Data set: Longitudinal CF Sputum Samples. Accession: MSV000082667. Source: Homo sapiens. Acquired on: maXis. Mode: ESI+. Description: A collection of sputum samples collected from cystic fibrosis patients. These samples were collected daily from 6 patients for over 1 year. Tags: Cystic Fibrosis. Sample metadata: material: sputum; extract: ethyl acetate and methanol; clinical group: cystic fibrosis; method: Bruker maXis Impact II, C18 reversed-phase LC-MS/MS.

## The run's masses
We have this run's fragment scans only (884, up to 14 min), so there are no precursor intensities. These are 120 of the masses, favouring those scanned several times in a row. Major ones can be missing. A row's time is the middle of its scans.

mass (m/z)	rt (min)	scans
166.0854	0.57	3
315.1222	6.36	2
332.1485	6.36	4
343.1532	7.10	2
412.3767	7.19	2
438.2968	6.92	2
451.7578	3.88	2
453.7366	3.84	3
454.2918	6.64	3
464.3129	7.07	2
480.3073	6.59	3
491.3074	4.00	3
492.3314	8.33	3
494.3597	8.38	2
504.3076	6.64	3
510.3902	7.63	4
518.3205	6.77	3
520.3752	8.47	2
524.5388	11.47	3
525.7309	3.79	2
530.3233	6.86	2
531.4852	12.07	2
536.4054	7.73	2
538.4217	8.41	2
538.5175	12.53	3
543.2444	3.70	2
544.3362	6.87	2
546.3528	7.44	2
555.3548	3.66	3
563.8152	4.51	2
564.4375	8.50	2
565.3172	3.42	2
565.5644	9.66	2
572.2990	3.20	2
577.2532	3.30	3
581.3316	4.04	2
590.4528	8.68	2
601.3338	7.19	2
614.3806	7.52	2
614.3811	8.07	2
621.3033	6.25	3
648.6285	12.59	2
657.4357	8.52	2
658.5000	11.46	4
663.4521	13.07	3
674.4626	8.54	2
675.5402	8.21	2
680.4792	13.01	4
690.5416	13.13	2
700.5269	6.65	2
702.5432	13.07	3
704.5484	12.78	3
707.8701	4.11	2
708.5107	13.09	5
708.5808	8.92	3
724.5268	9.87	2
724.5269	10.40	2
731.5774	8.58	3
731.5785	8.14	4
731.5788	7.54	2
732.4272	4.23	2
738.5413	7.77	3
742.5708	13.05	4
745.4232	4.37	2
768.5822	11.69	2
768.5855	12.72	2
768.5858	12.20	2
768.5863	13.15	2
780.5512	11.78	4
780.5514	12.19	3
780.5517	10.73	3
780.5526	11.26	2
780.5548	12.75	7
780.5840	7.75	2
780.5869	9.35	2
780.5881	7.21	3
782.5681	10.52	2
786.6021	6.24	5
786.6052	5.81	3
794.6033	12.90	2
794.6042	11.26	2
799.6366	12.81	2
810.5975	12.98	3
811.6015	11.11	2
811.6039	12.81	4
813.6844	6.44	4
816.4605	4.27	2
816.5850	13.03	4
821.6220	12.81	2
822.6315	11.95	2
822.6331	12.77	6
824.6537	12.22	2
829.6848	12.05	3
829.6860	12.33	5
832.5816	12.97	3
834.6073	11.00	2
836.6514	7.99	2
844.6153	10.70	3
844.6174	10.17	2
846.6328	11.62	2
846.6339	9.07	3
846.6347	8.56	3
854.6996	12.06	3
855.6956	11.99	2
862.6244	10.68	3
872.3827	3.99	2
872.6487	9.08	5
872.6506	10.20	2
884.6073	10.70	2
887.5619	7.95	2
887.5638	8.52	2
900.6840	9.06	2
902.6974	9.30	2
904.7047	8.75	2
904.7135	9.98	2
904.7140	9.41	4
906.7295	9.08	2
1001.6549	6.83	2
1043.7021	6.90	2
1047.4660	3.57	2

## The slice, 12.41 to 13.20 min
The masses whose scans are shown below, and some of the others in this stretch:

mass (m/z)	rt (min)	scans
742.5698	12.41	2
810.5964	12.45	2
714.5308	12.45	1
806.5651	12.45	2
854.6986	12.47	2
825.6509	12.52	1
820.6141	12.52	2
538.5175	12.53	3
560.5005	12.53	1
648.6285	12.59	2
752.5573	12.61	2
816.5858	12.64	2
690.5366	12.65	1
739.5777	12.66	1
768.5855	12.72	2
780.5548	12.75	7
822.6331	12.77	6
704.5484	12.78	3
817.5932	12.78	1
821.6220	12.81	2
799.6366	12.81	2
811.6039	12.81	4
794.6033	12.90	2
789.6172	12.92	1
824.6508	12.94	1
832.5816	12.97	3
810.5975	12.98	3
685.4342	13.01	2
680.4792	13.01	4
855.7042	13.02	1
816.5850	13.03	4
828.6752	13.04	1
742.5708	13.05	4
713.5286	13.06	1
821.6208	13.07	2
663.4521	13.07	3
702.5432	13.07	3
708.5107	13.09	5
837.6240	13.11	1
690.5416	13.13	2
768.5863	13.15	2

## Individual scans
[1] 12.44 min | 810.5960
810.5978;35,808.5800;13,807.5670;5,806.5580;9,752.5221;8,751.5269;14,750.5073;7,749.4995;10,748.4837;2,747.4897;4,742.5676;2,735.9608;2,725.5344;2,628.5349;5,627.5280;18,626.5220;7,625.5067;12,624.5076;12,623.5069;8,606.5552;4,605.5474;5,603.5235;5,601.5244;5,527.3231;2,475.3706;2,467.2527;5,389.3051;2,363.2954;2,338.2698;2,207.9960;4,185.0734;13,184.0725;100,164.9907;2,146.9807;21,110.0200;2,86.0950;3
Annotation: The ion is C44H86NNaO8P+. Estimated probability 0.95. Likely class: Glycerophospholipids.
Peak formulas, by exact mass:
- m/z 146.9807 C2H5NaO4P+
- m/z 467.2527 C23H41NaO6P+
- m/z 627.5280 C39H72NaO4+
- m/z 628.5349 C35H76NNaO4P+
- m/z 810.5978 C44H86NNaO8P+ (precursor)

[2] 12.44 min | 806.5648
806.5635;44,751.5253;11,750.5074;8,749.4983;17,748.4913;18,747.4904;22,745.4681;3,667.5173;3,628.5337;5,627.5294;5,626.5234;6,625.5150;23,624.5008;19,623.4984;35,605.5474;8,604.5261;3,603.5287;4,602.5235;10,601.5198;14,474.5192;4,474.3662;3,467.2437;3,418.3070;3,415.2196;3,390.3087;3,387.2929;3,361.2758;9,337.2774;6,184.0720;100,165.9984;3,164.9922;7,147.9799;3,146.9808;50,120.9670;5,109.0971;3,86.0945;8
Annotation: C46H81NO8P+; most likely C46H80NO8P as [M+H]+. No structure assigned. Estimated probability 0.90. Likely class: Glycerophospholipids.
Peak formulas, by exact mass:
- m/z 120.9670 C2H2O4P+
- m/z 601.5198 C42H67NO+•
- m/z 602.5235 C35H73NO4P+
- m/z 605.5474 C39H73O4+
- m/z 627.5294 C41H71O4+
- m/z 747.4904 C43H72O8P+ (C3H9N lost)
- m/z 749.4983 C42H72NO8P+•
- m/z 751.5253 C43H76O8P+ (C3H5N lost)
- m/z 806.5635 C46H81NO8P+ (precursor)

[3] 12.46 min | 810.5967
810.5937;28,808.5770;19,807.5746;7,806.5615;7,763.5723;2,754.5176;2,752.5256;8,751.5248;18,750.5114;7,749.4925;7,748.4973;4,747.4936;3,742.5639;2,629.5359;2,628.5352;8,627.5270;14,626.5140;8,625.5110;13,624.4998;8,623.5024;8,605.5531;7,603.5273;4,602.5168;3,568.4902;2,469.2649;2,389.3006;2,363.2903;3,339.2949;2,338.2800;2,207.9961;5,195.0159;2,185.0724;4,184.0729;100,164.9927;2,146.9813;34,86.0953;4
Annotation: The ion is C44H86NNaO8P+. Estimated probability 0.95. Likely class: Glycerophospholipids.
Peak formulas, by exact mass:
- m/z 86.0953 C5H12N+
- m/z 146.9813 C2H5NaO4P+
- m/z 207.9961 C3H8NNaO6P+
- m/z 603.5273 C37H72NaO4+
- m/z 623.5024 C41H67O4+
- m/z 627.5270 C39H72NaO4+
- m/z 628.5352 C35H76NNaO4P+
- m/z 751.5248 C41H77NaO8P+ (C3H9N lost)
- m/z 810.5937 C44H86NNaO8P+ (precursor)

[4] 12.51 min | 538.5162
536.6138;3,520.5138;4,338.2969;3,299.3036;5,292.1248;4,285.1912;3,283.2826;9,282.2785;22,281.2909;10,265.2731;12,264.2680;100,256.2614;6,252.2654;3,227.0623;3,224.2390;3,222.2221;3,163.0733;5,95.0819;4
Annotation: Fragments are those of a ceramide. Mass fits Cer 18:1;O2/16:0, C34H67NO3, as [M+H]+.
Peak formulas, by exact mass:
- m/z 256.2614 C16H34NO+
- m/z 264.2680 C18H34N+
- m/z 282.2785 C18H36NO+

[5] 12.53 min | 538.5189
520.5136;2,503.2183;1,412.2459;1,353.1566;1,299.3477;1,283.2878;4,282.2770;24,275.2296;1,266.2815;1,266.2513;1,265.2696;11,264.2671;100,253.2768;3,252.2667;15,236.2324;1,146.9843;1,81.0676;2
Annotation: Fragments are those of a ceramide. Mass fits Cer 18:1;O2/16:0, C34H67NO3, as [M+H]+. Double-bond positions are not determined.
Peak formulas, by exact mass:
- m/z 252.2667 C17H34N+
- m/z 264.2671 C18H34N+
- m/z 282.2770 C18H36NO+

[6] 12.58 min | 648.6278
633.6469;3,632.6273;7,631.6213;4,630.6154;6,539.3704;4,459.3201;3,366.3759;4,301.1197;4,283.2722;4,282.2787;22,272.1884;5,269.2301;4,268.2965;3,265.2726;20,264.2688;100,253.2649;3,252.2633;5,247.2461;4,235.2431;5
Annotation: ceramide; Cer 18:1;O2/24:1; C42H81NO3; [M+H]+.
Peak formulas, by exact mass:
- m/z 282.2787 C18H36NO+
- m/z 630.6154 C42H80NO2+ (H2O lost)

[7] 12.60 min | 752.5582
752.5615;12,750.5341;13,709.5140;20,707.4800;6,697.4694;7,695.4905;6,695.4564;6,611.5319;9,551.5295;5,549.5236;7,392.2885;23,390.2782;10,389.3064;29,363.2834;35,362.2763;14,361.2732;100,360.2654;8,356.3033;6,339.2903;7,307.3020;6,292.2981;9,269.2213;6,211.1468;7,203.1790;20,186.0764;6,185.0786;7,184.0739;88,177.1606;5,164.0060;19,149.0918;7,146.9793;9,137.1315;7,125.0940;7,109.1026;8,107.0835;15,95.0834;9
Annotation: The ion is C43H79NO7P+. Estimated probability 0.99. Likely class: Glycerophospholipids.
Peak formulas, by exact mass:
- m/z 137.1315 C10H17+
- m/z 203.1790 C15H23+
- m/z 211.1468 C16H19+
- m/z 292.2981 C20H38N+
- m/z 361.2732 C23H37O3+
- m/z 389.3064 C28H39N+•
- m/z 390.2782 C27H36NO+
- m/z 392.2885 C24H40O4+•
- m/z 709.5140 C41H74O7P+ (C2H5N lost)
- m/z 752.5615 C43H79NO7P+ (precursor)

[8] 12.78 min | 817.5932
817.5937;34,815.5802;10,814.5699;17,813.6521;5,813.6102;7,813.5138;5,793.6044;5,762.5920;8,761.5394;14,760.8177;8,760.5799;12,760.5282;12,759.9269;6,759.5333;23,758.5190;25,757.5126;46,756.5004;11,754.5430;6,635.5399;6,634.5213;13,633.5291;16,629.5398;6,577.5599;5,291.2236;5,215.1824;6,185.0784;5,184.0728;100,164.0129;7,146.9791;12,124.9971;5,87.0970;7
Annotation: Tentatively the lipid PC O-40:8 (C48H82NO7P, [M+H]+). What was isolated is the M+1 isotope of that ion. Estimated probability 0.67.

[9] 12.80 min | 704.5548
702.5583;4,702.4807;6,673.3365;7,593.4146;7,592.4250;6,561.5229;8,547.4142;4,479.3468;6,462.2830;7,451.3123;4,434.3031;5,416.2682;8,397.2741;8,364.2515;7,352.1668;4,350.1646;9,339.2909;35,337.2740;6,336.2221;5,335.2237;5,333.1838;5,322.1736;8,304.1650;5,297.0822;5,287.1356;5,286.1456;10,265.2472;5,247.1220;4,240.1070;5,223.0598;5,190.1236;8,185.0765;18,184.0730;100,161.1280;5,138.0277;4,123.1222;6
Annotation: ether phosphatidylcholine; PC O-31:1; C39H78NO7P; [M+H]+.
Peak formulas, by exact mass:
- m/z 304.1650 C14H27NO4P+
- m/z 339.2909 C24H37N+•
- m/z 479.3468 C25H52O6P+
- m/z 561.5229 C37H69O3+

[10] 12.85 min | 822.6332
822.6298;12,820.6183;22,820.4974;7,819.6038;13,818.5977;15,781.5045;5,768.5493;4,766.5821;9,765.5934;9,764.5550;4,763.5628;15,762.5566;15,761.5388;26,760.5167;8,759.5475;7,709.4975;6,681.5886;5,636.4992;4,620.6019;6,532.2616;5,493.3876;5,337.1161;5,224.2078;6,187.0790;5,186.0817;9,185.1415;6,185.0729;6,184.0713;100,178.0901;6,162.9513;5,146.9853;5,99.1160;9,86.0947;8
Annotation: Best ion formula, uncertain: C48H89NO7P+. Estimated probability 0.75. Likely class: Glycerophospholipids.
Peak formulas, by exact mass:
- m/z 99.1160 C7H15+
- m/z 681.5886 C42H82O4P+
- m/z 763.5628 C45H80O7P+ (C3H9N lost)
- m/z 764.5550 C44H79NO7P+ (C4H10 lost)
- m/z 822.6298 C48H89NO7P+ (precursor)

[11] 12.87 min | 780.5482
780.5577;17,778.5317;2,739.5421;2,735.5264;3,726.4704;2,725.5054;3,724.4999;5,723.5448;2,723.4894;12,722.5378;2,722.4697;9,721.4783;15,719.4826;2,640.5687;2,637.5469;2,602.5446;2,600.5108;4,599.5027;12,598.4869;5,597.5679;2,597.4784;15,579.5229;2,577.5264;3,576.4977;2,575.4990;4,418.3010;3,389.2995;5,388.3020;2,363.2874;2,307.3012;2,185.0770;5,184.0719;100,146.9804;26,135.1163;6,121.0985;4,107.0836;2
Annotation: Best ion formula, uncertain: C42H80NNaO8P+. Estimated probability 0.62. Likely class: Glycerophospholipids.
Peak formulas, by exact mass:
- m/z 135.1163 C10H15+
- m/z 146.9804 C2H5NaO4P+
- m/z 389.2995 C23H42NaO3+
- m/z 599.5027 C39H67O4+
- m/z 722.4697 C38H70NNaO8P+ (C4H10 lost)
- m/z 723.4894 C39H73NaO8P+ (C3H7N lost)

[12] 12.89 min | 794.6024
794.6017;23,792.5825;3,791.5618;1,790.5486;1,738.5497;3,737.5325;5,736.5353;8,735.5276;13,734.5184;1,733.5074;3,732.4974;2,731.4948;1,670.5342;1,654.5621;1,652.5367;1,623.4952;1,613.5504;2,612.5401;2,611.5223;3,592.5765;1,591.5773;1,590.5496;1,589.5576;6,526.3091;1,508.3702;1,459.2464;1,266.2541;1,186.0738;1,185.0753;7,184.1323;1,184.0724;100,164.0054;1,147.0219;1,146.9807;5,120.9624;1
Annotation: Tentatively the lipid PC O-38:5 (C46H84NO7P, [M+H]+). This scan alone may not settle the call. Estimated probability 0.68.
Peak formulas, by exact mass:
- m/z 735.5276 C43H76O7P+ (C3H9N lost)
- m/z 794.6017 C46H85NO7P+ (precursor)

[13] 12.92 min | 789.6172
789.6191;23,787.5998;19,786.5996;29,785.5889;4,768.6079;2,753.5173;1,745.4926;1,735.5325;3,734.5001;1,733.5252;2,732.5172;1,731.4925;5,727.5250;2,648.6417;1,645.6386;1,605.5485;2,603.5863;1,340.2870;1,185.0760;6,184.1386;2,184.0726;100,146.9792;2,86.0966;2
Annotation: Probably PC 36:1, C44H86NO8P, as [M+H]+. What was isolated is the M+1 isotope of that ion. Estimated probability 0.89.

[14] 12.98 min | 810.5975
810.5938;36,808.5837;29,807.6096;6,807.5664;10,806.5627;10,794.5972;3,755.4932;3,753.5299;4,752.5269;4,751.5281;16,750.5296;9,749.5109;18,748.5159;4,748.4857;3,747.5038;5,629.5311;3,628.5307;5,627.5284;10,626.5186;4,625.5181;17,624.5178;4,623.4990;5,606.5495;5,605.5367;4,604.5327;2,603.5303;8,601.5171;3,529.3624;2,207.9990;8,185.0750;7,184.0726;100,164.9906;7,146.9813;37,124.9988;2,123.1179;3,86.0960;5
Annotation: The ion is C44H86NNaO8P+. Estimated probability 0.95. Likely class: Glycerophospholipids.
Peak formulas, by exact mass:
- m/z 86.0960 C5H12N+
- m/z 146.9813 C2H5NaO4P+
- m/z 164.9906 C2H7NaO5P+
- m/z 625.5181 C41H69O4+
- m/z 627.5284 C39H72NaO4+
- m/z 810.5938 C44H86NNaO8P+ (precursor)

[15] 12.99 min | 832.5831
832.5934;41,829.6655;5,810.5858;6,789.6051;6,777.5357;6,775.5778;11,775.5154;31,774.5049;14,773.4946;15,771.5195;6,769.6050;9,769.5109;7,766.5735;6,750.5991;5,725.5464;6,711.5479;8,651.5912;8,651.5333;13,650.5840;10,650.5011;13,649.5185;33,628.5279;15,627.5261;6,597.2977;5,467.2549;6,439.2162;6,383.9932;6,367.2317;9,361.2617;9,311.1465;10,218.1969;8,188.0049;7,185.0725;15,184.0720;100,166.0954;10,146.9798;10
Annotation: C48H83NO8P+; most likely C48H82NO8P as [M+H]+. No structure assigned. Estimated probability 0.75. Likely class: Glycerophospholipids.
Peak formulas, by exact mass:
- m/z 467.2549 C25H40O6P+
- m/z 628.5279 C40H70NO4+
- m/z 651.5333 C43H71O4+
- m/z 725.5464 C42H78O7P+
- m/z 750.5991 C48H80NO5+ (H3O3P lost)
- m/z 766.5735 C44H81NO7P+ (C4H2O lost)
- m/z 769.5109 C46H74O7P+
- m/z 774.5049 C44H73NO8P+ (C4H10 lost)
- m/z 777.5357 C45H78O8P+ (C3H5N lost)

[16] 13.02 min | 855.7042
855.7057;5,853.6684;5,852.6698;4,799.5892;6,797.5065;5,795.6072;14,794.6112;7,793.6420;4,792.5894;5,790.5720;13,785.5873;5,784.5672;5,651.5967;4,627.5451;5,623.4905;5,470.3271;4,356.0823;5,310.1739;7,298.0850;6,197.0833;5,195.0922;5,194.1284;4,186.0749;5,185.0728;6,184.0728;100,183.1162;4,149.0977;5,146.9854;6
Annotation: Tentatively the lipid PC O-42:3 (C50H96NO7P, [M+H]+). What was isolated is the M+1 isotope of that ion. Estimated probability 0.55.

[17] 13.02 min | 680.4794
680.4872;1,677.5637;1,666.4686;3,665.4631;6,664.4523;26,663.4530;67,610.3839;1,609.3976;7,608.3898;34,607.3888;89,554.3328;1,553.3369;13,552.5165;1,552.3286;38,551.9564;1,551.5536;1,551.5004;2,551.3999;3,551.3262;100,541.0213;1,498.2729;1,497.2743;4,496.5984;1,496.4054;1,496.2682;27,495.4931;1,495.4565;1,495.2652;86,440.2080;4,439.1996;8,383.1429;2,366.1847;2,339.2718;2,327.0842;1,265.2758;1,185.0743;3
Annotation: [M+NH4]+ of C42H63O4P; best candidate, uncertain: Tris(2,4-di-tert-butylphenyl)phosphate, CC(C)(C)c1ccc(OP(=O)(Oc2ccc(C(C)(C)C)cc2C(C)(C)C)Oc2ccc(C(C)(C)C)cc2C(C)(C)C)c(C(C)(C)C)c1. Estimated probability 0.63. Likely class: Organic phosphoric acids and derivatives.
Structure candidates for C42H63O4P [M+NH4]+, most likely first:
- 0.63 Tris(2,4-di-tert-butylphenyl)phosphate, CC(C)(C)c1ccc(OP(=O)(Oc2ccc(C(C)(C)C)cc2C(C)(C)C)Oc2ccc(C(C)(C)C)cc2C(C)(C)C)c(C(C)(C)C)c1
- 0.37 none of these
Peak formulas, by exact mass:
- m/z 439.1996 C26H32O4P+
- m/z 495.2652 C30H40O4P+
- m/z 551.3262 C34H48O4P+
- m/z 607.3888 C38H56O4P+ (C4H11N lost)
- m/z 663.4530 C42H64O4P+ (NH3 lost)

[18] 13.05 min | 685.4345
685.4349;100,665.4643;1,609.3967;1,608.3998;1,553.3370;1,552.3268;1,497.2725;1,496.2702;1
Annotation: Comes out with scan 17, and together they fit one molecule, C42H63O4P, as [M+NH4]+ there and [M+Na]+ here. So this ion is probably C42H63NaO4P+.

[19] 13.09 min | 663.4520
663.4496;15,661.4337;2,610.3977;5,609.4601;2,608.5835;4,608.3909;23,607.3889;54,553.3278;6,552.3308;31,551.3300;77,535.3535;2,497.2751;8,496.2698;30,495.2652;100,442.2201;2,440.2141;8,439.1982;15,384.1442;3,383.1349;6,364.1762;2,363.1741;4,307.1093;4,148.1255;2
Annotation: Elutes with scan 17, and together they fit one molecule, C42H63O4P, as [M+NH4]+ there and [M+H]+ here. C42H63O4P, seen as [M+H]+. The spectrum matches Tris(2,4-di-tert-butylphenyl)phosphate, CC(C)(C)c1ccc(OP(=O)(Oc2ccc(C(C)(C)C)cc2C(C)(C)C)Oc2ccc(C(C)(C)C)cc2C(C)(C)C)c(C(C)(C)C)c1 (MSI level 2). Belongs to Organic phosphoric acids and derivatives.
Peak formulas, by exact mass:
- m/z 495.2652 C30H40O4P+
- m/z 607.3889 C38H56O4P+ (C4H8 lost)
- m/z 663.4496 C42H64O4P+ (precursor)

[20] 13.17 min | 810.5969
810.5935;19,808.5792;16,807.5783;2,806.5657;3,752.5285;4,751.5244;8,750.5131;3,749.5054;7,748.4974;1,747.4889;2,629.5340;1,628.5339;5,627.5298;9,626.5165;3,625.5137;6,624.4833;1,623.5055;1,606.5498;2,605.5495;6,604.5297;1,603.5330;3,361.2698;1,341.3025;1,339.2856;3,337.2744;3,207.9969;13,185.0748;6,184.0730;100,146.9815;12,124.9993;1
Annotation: The ion is C44H86NNaO8P+. Estimated probability 0.95. Likely class: Glycerophospholipids.
Peak formulas, by exact mass:
- m/z 146.9815 C2H5NaO4P+
- m/z 207.9969 C3H8NNaO6P+
- m/z 751.5244 C41H77NaO8P+ (C3H9N lost)
- m/z 810.5935 C44H86NNaO8P+ (precursor)

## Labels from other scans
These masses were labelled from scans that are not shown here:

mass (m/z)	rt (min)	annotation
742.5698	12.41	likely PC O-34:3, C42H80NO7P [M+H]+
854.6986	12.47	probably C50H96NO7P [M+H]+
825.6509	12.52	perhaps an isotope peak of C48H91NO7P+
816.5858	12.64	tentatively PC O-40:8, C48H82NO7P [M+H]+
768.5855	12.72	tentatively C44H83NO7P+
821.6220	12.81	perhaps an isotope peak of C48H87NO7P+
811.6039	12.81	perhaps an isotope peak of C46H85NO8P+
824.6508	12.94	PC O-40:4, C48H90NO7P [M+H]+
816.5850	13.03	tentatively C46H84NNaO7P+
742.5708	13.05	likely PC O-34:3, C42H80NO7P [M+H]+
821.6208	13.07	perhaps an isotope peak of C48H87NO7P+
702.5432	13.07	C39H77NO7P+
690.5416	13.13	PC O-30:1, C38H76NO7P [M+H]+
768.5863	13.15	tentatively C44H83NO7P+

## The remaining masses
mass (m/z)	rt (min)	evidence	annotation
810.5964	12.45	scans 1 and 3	C44H86NNaO8P+
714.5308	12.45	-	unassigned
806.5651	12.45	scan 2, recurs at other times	probably C46H80NO8P [M+H]+ (perhaps background, or a peak's tail)
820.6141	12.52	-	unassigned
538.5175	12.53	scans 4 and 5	Cer 18:1;O2/16:0, C34H67NO3 [M+H]+
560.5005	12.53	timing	probably [M+Na]+ of the molecule that gives 538.5175 (Cer 18:1;O2/16:0)
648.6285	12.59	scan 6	Cer 18:1;O2/24:1, C42H81NO3 [M+H]+
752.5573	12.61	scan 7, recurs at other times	C43H79NO7P+ (perhaps background, or a peak's tail)
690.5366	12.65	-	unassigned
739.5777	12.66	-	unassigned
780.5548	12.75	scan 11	tentatively C42H80NNaO8P+
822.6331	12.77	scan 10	tentatively C48H89NO7P+
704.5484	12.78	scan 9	PC O-31:1, C39H78NO7P [M+H]+
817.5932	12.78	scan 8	perhaps an isotope peak of C48H83NO7P+
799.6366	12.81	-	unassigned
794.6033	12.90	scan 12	tentatively PC O-38:5, C46H84NO7P [M+H]+
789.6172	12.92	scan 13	perhaps an isotope peak of C44H87NO8P+
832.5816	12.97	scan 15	probably C48H82NO8P [M+H]+
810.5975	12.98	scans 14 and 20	C44H86NNaO8P+
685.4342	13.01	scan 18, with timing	probably [M+Na]+ of the molecule that gives 663.4521 (putatively Tris(2,4-di-tert-butylphenyl)phosphate), usually a lab contaminant
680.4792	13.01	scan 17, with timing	probably [M+NH4]+ of the molecule that gives 663.4521 (putatively Tris(2,4-di-tert-butylphenyl)phosphate), usually a lab contaminant
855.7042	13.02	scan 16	perhaps an isotope peak of C50H97NO7P+
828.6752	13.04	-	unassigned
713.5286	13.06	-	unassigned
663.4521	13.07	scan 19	putatively Tris(2,4-di-tert-butylphenyl)phosphate, C42H63O4P [M+H]+, usually a lab contaminant
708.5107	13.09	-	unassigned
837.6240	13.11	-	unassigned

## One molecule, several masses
- At 12.53 min, 2 masses probably come from one molecule, Cer 18:1;O2/16:0 (C34H67NO3): 538.5175 [M+H]+ and 560.5005 [M+Na]+.
- At 13.07 min, 3 masses probably come from one molecule, putatively Tris(2,4-di-tert-butylphenyl)phosphate (C42H63O4P), usually a lab contaminant: 663.4521 [M+H]+, 685.4342 [M+Na]+ and 680.4792 [M+NH4]+.